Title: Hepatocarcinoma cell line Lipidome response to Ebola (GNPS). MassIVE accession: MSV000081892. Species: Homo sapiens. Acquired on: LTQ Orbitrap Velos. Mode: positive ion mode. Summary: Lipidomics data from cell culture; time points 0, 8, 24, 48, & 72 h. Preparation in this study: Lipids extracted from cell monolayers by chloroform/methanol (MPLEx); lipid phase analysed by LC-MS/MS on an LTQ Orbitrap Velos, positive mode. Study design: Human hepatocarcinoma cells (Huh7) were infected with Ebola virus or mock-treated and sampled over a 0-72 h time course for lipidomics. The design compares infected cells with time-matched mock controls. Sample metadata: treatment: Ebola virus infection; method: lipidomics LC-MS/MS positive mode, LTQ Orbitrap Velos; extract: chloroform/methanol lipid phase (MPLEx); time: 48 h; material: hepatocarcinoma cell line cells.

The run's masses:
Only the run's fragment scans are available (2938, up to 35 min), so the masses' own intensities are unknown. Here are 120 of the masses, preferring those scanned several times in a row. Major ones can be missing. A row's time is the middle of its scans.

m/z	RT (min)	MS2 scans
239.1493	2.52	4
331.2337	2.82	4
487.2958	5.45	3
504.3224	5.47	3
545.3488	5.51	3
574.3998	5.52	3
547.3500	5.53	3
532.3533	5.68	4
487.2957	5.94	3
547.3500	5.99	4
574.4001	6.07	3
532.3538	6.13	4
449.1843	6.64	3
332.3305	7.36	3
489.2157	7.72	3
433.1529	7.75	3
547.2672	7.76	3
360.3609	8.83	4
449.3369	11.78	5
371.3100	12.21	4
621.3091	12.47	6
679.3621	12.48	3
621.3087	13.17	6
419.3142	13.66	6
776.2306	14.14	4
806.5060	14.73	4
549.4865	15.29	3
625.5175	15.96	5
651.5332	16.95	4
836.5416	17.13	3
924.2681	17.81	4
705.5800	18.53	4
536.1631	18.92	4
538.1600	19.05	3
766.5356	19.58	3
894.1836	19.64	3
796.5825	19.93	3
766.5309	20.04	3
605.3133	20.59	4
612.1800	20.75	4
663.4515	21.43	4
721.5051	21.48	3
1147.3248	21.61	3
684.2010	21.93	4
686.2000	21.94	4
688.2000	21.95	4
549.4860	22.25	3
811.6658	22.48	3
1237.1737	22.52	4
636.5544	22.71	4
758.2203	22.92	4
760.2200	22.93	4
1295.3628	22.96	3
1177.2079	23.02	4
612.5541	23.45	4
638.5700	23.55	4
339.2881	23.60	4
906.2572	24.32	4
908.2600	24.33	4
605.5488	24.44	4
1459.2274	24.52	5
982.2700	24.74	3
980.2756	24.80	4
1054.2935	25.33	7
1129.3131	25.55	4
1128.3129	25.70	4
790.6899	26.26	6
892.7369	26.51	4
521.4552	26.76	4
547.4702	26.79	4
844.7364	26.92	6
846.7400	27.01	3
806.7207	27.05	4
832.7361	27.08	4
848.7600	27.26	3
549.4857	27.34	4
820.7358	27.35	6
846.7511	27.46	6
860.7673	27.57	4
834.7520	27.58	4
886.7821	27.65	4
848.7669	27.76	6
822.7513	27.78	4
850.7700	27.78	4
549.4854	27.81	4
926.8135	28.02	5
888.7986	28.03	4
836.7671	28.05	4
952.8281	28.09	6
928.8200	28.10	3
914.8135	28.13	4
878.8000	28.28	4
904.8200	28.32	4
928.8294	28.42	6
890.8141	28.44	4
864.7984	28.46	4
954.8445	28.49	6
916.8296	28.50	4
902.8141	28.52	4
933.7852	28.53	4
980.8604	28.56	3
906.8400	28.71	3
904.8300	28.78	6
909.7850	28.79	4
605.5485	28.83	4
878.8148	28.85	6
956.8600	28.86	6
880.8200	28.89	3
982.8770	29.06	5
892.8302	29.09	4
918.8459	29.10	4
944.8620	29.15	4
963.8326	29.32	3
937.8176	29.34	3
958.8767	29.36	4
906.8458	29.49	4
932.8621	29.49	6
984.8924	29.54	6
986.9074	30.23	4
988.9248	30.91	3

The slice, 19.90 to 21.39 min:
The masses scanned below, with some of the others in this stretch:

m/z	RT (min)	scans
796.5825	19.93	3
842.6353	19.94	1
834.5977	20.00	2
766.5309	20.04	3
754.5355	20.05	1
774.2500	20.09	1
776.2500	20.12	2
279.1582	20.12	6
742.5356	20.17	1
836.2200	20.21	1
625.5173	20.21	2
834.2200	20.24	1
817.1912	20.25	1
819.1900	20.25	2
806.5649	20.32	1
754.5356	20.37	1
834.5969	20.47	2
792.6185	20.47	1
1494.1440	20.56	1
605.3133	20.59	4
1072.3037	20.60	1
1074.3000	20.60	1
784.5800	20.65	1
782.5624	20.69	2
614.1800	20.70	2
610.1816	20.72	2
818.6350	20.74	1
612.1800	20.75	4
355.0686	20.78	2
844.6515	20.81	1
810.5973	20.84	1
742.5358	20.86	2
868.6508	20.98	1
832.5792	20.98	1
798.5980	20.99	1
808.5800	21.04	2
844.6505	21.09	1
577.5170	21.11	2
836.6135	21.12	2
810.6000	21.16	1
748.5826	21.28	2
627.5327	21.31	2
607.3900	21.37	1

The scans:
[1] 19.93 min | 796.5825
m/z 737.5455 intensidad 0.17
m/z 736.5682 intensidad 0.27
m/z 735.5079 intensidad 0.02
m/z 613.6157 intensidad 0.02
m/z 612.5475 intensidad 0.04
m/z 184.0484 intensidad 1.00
Best ion formula, uncertain: C45H83NO8P+. This scan alone may not settle the call.
Fragment ions: 737.5455: C43H78O7P+ (loss of C2H5NO)

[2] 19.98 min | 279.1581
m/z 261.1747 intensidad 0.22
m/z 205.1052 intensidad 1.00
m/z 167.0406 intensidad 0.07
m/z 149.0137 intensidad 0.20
The ion is C16H23O4+. This scan alone may not settle the call. Much of the strong signal is not assigned to this ion.

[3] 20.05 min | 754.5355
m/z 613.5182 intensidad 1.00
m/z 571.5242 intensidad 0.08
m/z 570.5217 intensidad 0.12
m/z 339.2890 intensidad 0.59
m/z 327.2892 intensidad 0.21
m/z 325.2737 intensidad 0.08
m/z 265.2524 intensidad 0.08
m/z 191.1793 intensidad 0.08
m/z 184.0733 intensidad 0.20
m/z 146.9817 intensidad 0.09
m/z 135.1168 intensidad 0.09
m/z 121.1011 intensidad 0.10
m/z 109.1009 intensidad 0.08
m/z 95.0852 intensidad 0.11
The ion is C42H77NO8P+. Likely class: Glycerophospholipids.
Fragment ions: 613.5182: C40H69O4+ (loss of C2H8NO4P) | 339.2890: C21H39O3+ | 327.2892: C20H39O3+ | 325.2737: C20H37O3+ | 265.2524: C18H33O+ | 191.1793: C14H23+ | 184.0733: C5H15NO4P+ | 135.1168: C10H15+ | 121.1011: C9H13+ | 109.1009: C8H13+ | 95.0852: C7H11+

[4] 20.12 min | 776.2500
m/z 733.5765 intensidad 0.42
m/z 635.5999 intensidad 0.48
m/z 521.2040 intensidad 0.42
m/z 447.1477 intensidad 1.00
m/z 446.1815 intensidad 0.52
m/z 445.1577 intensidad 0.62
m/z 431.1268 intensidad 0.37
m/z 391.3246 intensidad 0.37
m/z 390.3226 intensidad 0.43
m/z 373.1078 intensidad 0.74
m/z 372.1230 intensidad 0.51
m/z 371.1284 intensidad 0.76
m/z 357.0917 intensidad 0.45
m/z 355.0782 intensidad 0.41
Reads as siloxane background ion. This scan alone may not settle the call.

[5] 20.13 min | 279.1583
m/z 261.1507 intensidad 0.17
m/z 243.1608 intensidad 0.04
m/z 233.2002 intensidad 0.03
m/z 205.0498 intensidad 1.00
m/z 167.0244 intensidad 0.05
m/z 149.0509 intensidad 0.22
The ion is C16H23O4+. This scan alone may not settle the call. Much of the strong signal is not assigned to this ion.

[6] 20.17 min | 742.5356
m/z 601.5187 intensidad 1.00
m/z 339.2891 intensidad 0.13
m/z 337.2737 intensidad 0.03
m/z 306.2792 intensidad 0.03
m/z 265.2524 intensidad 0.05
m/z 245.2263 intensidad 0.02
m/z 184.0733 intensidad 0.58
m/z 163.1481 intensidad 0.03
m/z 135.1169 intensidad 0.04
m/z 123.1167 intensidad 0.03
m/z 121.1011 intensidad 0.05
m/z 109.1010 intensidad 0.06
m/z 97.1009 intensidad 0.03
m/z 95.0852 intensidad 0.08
The ion is C41H77NO8P+. Likely class: Glycerophospholipids.
Fragment ions: 601.5187: C39H69O4+ (loss of C2H8NO4P) | 339.2891: C21H39O3+ | 265.2524: C18H33O+ | 184.0733: C5H15NO4P+ | 121.1011: C9H13+ | 109.1010: C8H13+ | 95.0852: C7H11+

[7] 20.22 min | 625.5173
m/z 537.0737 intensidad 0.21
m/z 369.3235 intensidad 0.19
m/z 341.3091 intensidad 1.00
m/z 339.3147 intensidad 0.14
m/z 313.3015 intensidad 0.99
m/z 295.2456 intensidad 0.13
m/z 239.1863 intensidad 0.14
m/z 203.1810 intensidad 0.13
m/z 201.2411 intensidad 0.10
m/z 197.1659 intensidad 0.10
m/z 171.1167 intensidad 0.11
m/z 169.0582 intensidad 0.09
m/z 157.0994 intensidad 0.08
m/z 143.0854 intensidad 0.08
Best ion formula, uncertain: C41H69O4+. This scan alone may not settle the call. Much of the strong signal is not assigned to this ion.

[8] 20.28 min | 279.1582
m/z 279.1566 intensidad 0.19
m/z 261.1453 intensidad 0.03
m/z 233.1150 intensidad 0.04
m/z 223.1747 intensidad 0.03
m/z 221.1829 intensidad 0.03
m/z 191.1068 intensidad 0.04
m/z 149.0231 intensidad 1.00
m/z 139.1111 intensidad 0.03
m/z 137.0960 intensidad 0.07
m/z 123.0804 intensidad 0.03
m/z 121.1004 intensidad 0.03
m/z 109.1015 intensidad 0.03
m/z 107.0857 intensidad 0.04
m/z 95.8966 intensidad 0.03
Ion C16H23O4+, likely [M+H]+ of C16H22O4; structure open. Likely class: Benzene and substituted derivatives.
Fragment ions: 279.1566: C16H23O4+ precursor | 191.1068: C12H15O2+ (loss of C4H8O2) | 149.0231: C8H5O3+ (loss of C8H18O) | 137.0960: C9H13O+ (loss of C7H10O3) | 107.0857: C8H11+ (loss of C8H12O4)

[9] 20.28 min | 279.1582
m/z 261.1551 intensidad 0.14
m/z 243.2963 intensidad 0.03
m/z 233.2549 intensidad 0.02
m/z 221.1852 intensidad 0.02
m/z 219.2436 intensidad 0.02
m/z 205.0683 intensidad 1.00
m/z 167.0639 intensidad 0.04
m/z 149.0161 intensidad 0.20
The ion is C16H23O4+. This scan alone may not settle the call. Much of the strong signal is not assigned to this ion.

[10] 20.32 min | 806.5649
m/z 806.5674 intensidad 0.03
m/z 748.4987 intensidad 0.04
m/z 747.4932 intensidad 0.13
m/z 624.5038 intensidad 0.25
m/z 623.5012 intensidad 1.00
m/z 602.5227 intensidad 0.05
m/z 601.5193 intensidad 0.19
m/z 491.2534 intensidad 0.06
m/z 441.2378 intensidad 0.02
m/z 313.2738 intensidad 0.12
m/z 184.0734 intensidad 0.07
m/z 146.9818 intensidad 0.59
Best ion formula, uncertain: C44H82NNaO8P+. Likely class: Glycerophospholipids.
Fragment ions: 806.5674: C44H82NNaO8P+ precursor | 747.4932: C41H73NaO8P+ (loss of C3H9N) | 601.5193: C39H69O4+ | 491.2534: C25H41NaO6P+ | 313.2738: C19H37O3+ | 146.9818: C2H5NaO4P+

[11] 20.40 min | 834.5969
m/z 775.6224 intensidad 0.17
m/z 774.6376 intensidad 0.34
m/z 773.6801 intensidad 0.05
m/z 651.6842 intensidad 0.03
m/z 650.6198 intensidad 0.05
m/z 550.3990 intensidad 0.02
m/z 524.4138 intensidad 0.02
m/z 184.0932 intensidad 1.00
Best ion formula, uncertain: C48H85NO8P+.

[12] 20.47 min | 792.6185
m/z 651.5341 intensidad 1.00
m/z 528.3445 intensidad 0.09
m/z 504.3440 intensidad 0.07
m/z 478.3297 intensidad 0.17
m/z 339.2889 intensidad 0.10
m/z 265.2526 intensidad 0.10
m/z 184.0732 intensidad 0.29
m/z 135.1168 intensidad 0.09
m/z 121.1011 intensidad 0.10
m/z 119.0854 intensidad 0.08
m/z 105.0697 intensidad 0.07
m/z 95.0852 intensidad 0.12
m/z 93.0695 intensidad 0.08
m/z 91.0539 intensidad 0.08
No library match. No formula scored well. Small ions: 135.1168 C10H15+, 121.1011 C9H13+, 119.0854 C9H11+, 105.0697 C8H9+, 95.0852 C7H11+, 93.0695 C7H9+, 91.0539 C7H7+.

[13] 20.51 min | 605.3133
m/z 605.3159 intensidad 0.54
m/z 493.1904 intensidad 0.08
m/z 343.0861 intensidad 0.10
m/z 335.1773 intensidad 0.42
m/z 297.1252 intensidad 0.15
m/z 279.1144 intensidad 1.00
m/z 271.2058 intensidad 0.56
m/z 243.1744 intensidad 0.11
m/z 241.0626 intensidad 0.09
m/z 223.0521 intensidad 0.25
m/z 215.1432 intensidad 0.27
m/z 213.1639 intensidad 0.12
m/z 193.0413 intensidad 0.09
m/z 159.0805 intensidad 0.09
Bis (2,4-di-tert-butylphenyl) pentaerythritol diphosphite, C33H50O6P2, [M+H]+, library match (level 2). SMILES c1c(C(C)(C)C)ccc(OP2OCC3(COP(Oc4ccc(C(C)(C)C)cc4C(C)(C)C)OC3)CO2)c1C(C)(C)C.
Fragment ions: 605.3159: C33H51O6P2+ precursor | 335.1773: C19H28O3P+ | 279.1144: C15H20O3P+ | 271.2058: C19H27O+ | 243.1744: C17H23O+ | 223.0521: C11H12O3P+ | 215.1432: C15H19O+ | 213.1639: C16H21+ | 159.0805: C11H11O+

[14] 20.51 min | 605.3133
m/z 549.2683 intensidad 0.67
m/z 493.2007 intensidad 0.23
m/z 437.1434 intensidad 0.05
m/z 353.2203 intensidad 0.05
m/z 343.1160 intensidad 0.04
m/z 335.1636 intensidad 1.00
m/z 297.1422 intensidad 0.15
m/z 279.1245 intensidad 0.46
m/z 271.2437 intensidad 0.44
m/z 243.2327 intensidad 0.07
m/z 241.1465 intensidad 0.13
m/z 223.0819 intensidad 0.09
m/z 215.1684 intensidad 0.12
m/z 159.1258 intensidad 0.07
The ion is C33H51O6P2+. This scan alone may not settle the call.

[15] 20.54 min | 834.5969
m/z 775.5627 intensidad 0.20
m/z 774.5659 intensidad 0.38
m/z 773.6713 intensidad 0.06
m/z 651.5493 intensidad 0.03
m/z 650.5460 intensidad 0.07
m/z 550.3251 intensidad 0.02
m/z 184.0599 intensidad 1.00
Ion C48H85NO8P+, likely [M+H]+ of C48H84NO8P; structure open. Likely class: Glycerophospholipids. This scan alone may not settle the call.
Fragment ions: 775.5627: C46H80O7P+ (loss of C2H5NO) | 650.5460: C36H77NO6P+ (loss of C12H8O2) | 184.0599: C8H10NO4+

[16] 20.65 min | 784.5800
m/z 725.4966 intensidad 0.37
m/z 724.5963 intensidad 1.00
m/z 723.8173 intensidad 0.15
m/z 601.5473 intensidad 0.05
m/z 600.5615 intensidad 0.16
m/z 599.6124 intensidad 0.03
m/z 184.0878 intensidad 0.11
Best ion formula, uncertain: C44H83NO8P+. This scan alone may not settle the call.

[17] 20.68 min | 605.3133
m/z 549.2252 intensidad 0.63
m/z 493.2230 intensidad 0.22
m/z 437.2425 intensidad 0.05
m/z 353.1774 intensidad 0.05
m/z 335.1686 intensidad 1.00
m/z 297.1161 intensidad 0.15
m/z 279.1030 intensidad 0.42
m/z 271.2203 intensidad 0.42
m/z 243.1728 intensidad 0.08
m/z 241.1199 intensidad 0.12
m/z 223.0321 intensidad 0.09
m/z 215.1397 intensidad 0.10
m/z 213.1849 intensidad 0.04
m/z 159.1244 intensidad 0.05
The ion is C33H51O6P2+. This scan alone may not settle the call.

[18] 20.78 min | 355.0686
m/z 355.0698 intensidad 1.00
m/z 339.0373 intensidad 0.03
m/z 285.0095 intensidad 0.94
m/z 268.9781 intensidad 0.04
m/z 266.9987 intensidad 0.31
Reads as siloxane background ion.

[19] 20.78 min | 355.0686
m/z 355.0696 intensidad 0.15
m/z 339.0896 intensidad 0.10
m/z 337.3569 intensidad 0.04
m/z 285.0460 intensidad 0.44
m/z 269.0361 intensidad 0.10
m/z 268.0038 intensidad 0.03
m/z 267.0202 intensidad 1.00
Reads as siloxane background ion. This scan alone may not settle the call.

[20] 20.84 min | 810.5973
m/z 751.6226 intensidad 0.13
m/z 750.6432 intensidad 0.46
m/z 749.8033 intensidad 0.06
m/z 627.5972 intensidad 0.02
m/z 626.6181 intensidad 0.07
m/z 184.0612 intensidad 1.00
Best ion formula, uncertain: C46H85NO8P+.

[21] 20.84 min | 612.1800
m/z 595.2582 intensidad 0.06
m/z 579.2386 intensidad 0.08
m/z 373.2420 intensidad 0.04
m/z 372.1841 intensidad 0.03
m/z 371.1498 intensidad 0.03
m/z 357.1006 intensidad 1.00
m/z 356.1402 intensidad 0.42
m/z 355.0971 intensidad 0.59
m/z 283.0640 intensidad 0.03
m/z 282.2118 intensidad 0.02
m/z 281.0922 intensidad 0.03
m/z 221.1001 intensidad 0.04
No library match. Tentative formulas, best first: C29H30N3O12+, score 0.12.

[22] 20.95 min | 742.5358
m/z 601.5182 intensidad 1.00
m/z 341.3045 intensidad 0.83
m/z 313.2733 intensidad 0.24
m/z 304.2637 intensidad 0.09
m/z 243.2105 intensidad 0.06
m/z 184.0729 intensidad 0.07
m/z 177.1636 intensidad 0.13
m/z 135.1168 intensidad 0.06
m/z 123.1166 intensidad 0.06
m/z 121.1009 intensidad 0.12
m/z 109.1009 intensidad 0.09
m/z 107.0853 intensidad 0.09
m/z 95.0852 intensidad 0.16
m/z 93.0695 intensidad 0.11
The ion is C41H77NO8P+. Likely class: Glycerophospholipids. This scan alone may not settle the call.
Fragment ions: 601.5182: C39H69O4+ (loss of C2H8NO4P) | 341.3045: C21H41O3+ | 313.2733: C19H37O3+ | 304.2637: C20H34NO+ | 243.2105: C18H27+ | 184.0729: C5H15NO4P+ | 177.1636: C13H21+ | 135.1168: C10H15+ | 123.1166: C9H15+ | 121.1009: C9H13+ | 109.1009: C8H13+ | 107.0853: C8H11+ | 95.0852: C7H11+ | 93.0695: C7H9+

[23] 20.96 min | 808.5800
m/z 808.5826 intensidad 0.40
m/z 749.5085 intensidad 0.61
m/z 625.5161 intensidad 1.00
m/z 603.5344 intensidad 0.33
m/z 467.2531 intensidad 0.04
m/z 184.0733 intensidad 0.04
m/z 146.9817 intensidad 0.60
Best ion formula, uncertain: C44H84NNaO8P+. Likely class: Glycerophospholipids.
Fragment ions: 808.5826: C44H84NNaO8P+ precursor | 749.5085: C41H75NaO8P+ (loss of C3H9N) | 603.5344: C39H71O4+ | 146.9817: C2H5NaO4P+

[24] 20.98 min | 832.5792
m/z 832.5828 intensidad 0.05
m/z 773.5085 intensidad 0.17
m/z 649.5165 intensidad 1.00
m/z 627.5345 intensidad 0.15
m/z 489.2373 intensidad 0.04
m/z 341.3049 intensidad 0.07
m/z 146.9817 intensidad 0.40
Tentatively the lipid PC 38:4 (C46H84NO8P, [M+Na]+).
Fragment ions: 832.5828: C46H84NNaO8P+ precursor | 773.5085: C43H75NaO8P+ (loss of C3H9N) | 627.5345: C41H71O4+ | 489.2373: C25H39NaO6P+ | 341.3049: C21H41O3+ | 146.9817: C2H5NaO4P+

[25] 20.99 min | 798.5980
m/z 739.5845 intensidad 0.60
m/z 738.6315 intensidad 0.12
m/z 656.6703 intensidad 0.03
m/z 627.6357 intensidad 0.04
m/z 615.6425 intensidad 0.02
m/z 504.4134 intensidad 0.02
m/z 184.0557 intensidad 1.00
Best ion formula, uncertain: C45H85NO8P+. This scan alone may not settle the call. Much of the strong signal is not assigned to this ion.

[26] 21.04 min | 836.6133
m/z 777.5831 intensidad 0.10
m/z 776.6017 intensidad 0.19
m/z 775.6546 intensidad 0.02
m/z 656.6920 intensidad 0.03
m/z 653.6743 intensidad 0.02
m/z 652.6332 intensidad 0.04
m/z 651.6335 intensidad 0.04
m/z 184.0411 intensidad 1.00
Best ion formula, uncertain: C48H87NO8P+.

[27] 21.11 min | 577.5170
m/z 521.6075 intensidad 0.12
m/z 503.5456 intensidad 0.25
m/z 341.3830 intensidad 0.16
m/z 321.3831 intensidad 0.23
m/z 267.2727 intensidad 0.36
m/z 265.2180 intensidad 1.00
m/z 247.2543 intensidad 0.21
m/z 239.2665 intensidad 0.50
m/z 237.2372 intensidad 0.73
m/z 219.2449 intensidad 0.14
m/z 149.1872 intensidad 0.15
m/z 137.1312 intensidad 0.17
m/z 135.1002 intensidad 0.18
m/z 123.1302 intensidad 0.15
Best ion formula, uncertain: C37H69O4+. This scan alone may not settle the call.

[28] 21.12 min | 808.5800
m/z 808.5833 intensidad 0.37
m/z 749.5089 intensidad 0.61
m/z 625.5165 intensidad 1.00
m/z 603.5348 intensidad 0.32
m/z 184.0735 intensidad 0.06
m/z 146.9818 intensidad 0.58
Best ion formula, uncertain: C44H84NNaO8P+. Likely class: Glycerophospholipids.
Fragment ions: 808.5833: C44H84NNaO8P+ precursor | 749.5089: C41H75NaO8P+ (loss of C3H9N) | 603.5348: C39H71O4+ | 146.9818: C2H5NaO4P+

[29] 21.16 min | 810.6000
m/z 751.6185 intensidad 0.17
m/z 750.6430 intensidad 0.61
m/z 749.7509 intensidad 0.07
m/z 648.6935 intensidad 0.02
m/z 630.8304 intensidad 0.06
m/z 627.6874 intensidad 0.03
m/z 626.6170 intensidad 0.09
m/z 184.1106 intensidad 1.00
The ion is C46H85NO8P+. This scan alone may not settle the call.

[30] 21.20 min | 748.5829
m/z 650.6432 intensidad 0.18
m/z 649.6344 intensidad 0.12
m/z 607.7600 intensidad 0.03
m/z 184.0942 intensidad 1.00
Best ion formula, uncertain: C41H83NO8P+. This scan alone may not settle the call.

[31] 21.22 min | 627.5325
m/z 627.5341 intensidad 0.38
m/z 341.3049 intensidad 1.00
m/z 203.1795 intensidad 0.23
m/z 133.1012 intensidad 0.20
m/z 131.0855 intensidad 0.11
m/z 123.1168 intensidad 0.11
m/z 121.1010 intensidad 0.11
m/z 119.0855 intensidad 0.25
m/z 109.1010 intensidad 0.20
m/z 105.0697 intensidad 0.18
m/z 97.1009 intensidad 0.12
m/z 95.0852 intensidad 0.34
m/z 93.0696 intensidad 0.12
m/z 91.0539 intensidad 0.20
Ion C41H71O4+, likely [M+H-H2O]+ of C41H72O5; structure open. Likely class: Glycerolipids.
Fragment ions: 627.5341: C41H71O4+ precursor | 341.3049: C21H41O3+ | 203.1795: C15H23+ | 133.1012: C10H13+ | 131.0855: C10H11+ | 123.1168: C9H15+ | 121.1010: C9H13+ | 119.0855: C9H11+ | 109.1010: C8H13+ | 105.0697: C8H9+ | 97.1009: C7H13+ | 95.0852: C7H11+ | 93.0696: C7H9+ | 91.0539: C7H7+

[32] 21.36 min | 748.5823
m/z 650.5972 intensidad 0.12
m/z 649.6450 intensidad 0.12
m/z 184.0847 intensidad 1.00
Best ion formula, uncertain: C41H83NO8P+. This scan alone may not settle the call.

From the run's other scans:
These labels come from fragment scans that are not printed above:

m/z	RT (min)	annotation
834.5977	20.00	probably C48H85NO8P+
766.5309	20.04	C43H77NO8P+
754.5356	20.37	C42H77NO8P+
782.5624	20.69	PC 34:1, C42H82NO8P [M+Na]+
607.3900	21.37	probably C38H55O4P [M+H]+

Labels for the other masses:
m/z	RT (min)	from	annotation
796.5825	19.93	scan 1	tentatively C45H83NO8P+
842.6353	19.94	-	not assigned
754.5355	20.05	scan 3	C42H77NO8P+
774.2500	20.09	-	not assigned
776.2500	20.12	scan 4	probably a siloxane background ion
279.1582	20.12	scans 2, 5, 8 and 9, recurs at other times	probably C16H22O4 [M+H]+ (perhaps background, or a peak's tail)
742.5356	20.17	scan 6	C41H77NO8P+
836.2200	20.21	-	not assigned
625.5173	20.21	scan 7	tentatively C41H69O4+ (the spectrum may be mixed)
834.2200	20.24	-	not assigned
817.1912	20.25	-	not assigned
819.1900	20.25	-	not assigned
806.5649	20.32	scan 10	tentatively C44H82NNaO8P+
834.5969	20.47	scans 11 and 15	probably C48H84NO8P [M+H]+
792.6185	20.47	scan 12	not assigned
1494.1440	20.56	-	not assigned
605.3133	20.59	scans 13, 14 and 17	putatively Bis (2,4-di-tert-butylphenyl) pentaerythritol diphosphite, C33H50O6P2 [M+H]+, usually a lab contaminant
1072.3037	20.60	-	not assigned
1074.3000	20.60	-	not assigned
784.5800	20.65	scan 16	tentatively C44H83NO8P+
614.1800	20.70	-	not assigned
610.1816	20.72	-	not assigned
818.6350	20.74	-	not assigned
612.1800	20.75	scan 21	not assigned
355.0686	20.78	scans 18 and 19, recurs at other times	probably a siloxane background ion (perhaps background, or a peak's tail)
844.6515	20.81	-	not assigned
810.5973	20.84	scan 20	tentatively C46H85NO8P+
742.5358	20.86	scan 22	probably C41H77NO8P+
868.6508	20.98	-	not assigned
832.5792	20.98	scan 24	tentatively PC 38:4, C46H84NO8P [M+Na]+
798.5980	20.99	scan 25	tentatively C45H85NO8P+ (the spectrum may be mixed)
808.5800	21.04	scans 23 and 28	tentatively C44H84NNaO8P+
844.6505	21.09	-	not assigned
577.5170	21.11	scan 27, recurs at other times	tentatively C37H69O4+ (perhaps background, or a peak's tail)
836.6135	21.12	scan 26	tentatively C48H87NO8P+
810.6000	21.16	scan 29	probably C46H85NO8P+
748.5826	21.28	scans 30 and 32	tentatively C41H83NO8P+
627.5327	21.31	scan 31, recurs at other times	probably C41H72O5 [M+H-H2O]+ (perhaps background, or a peak's tail)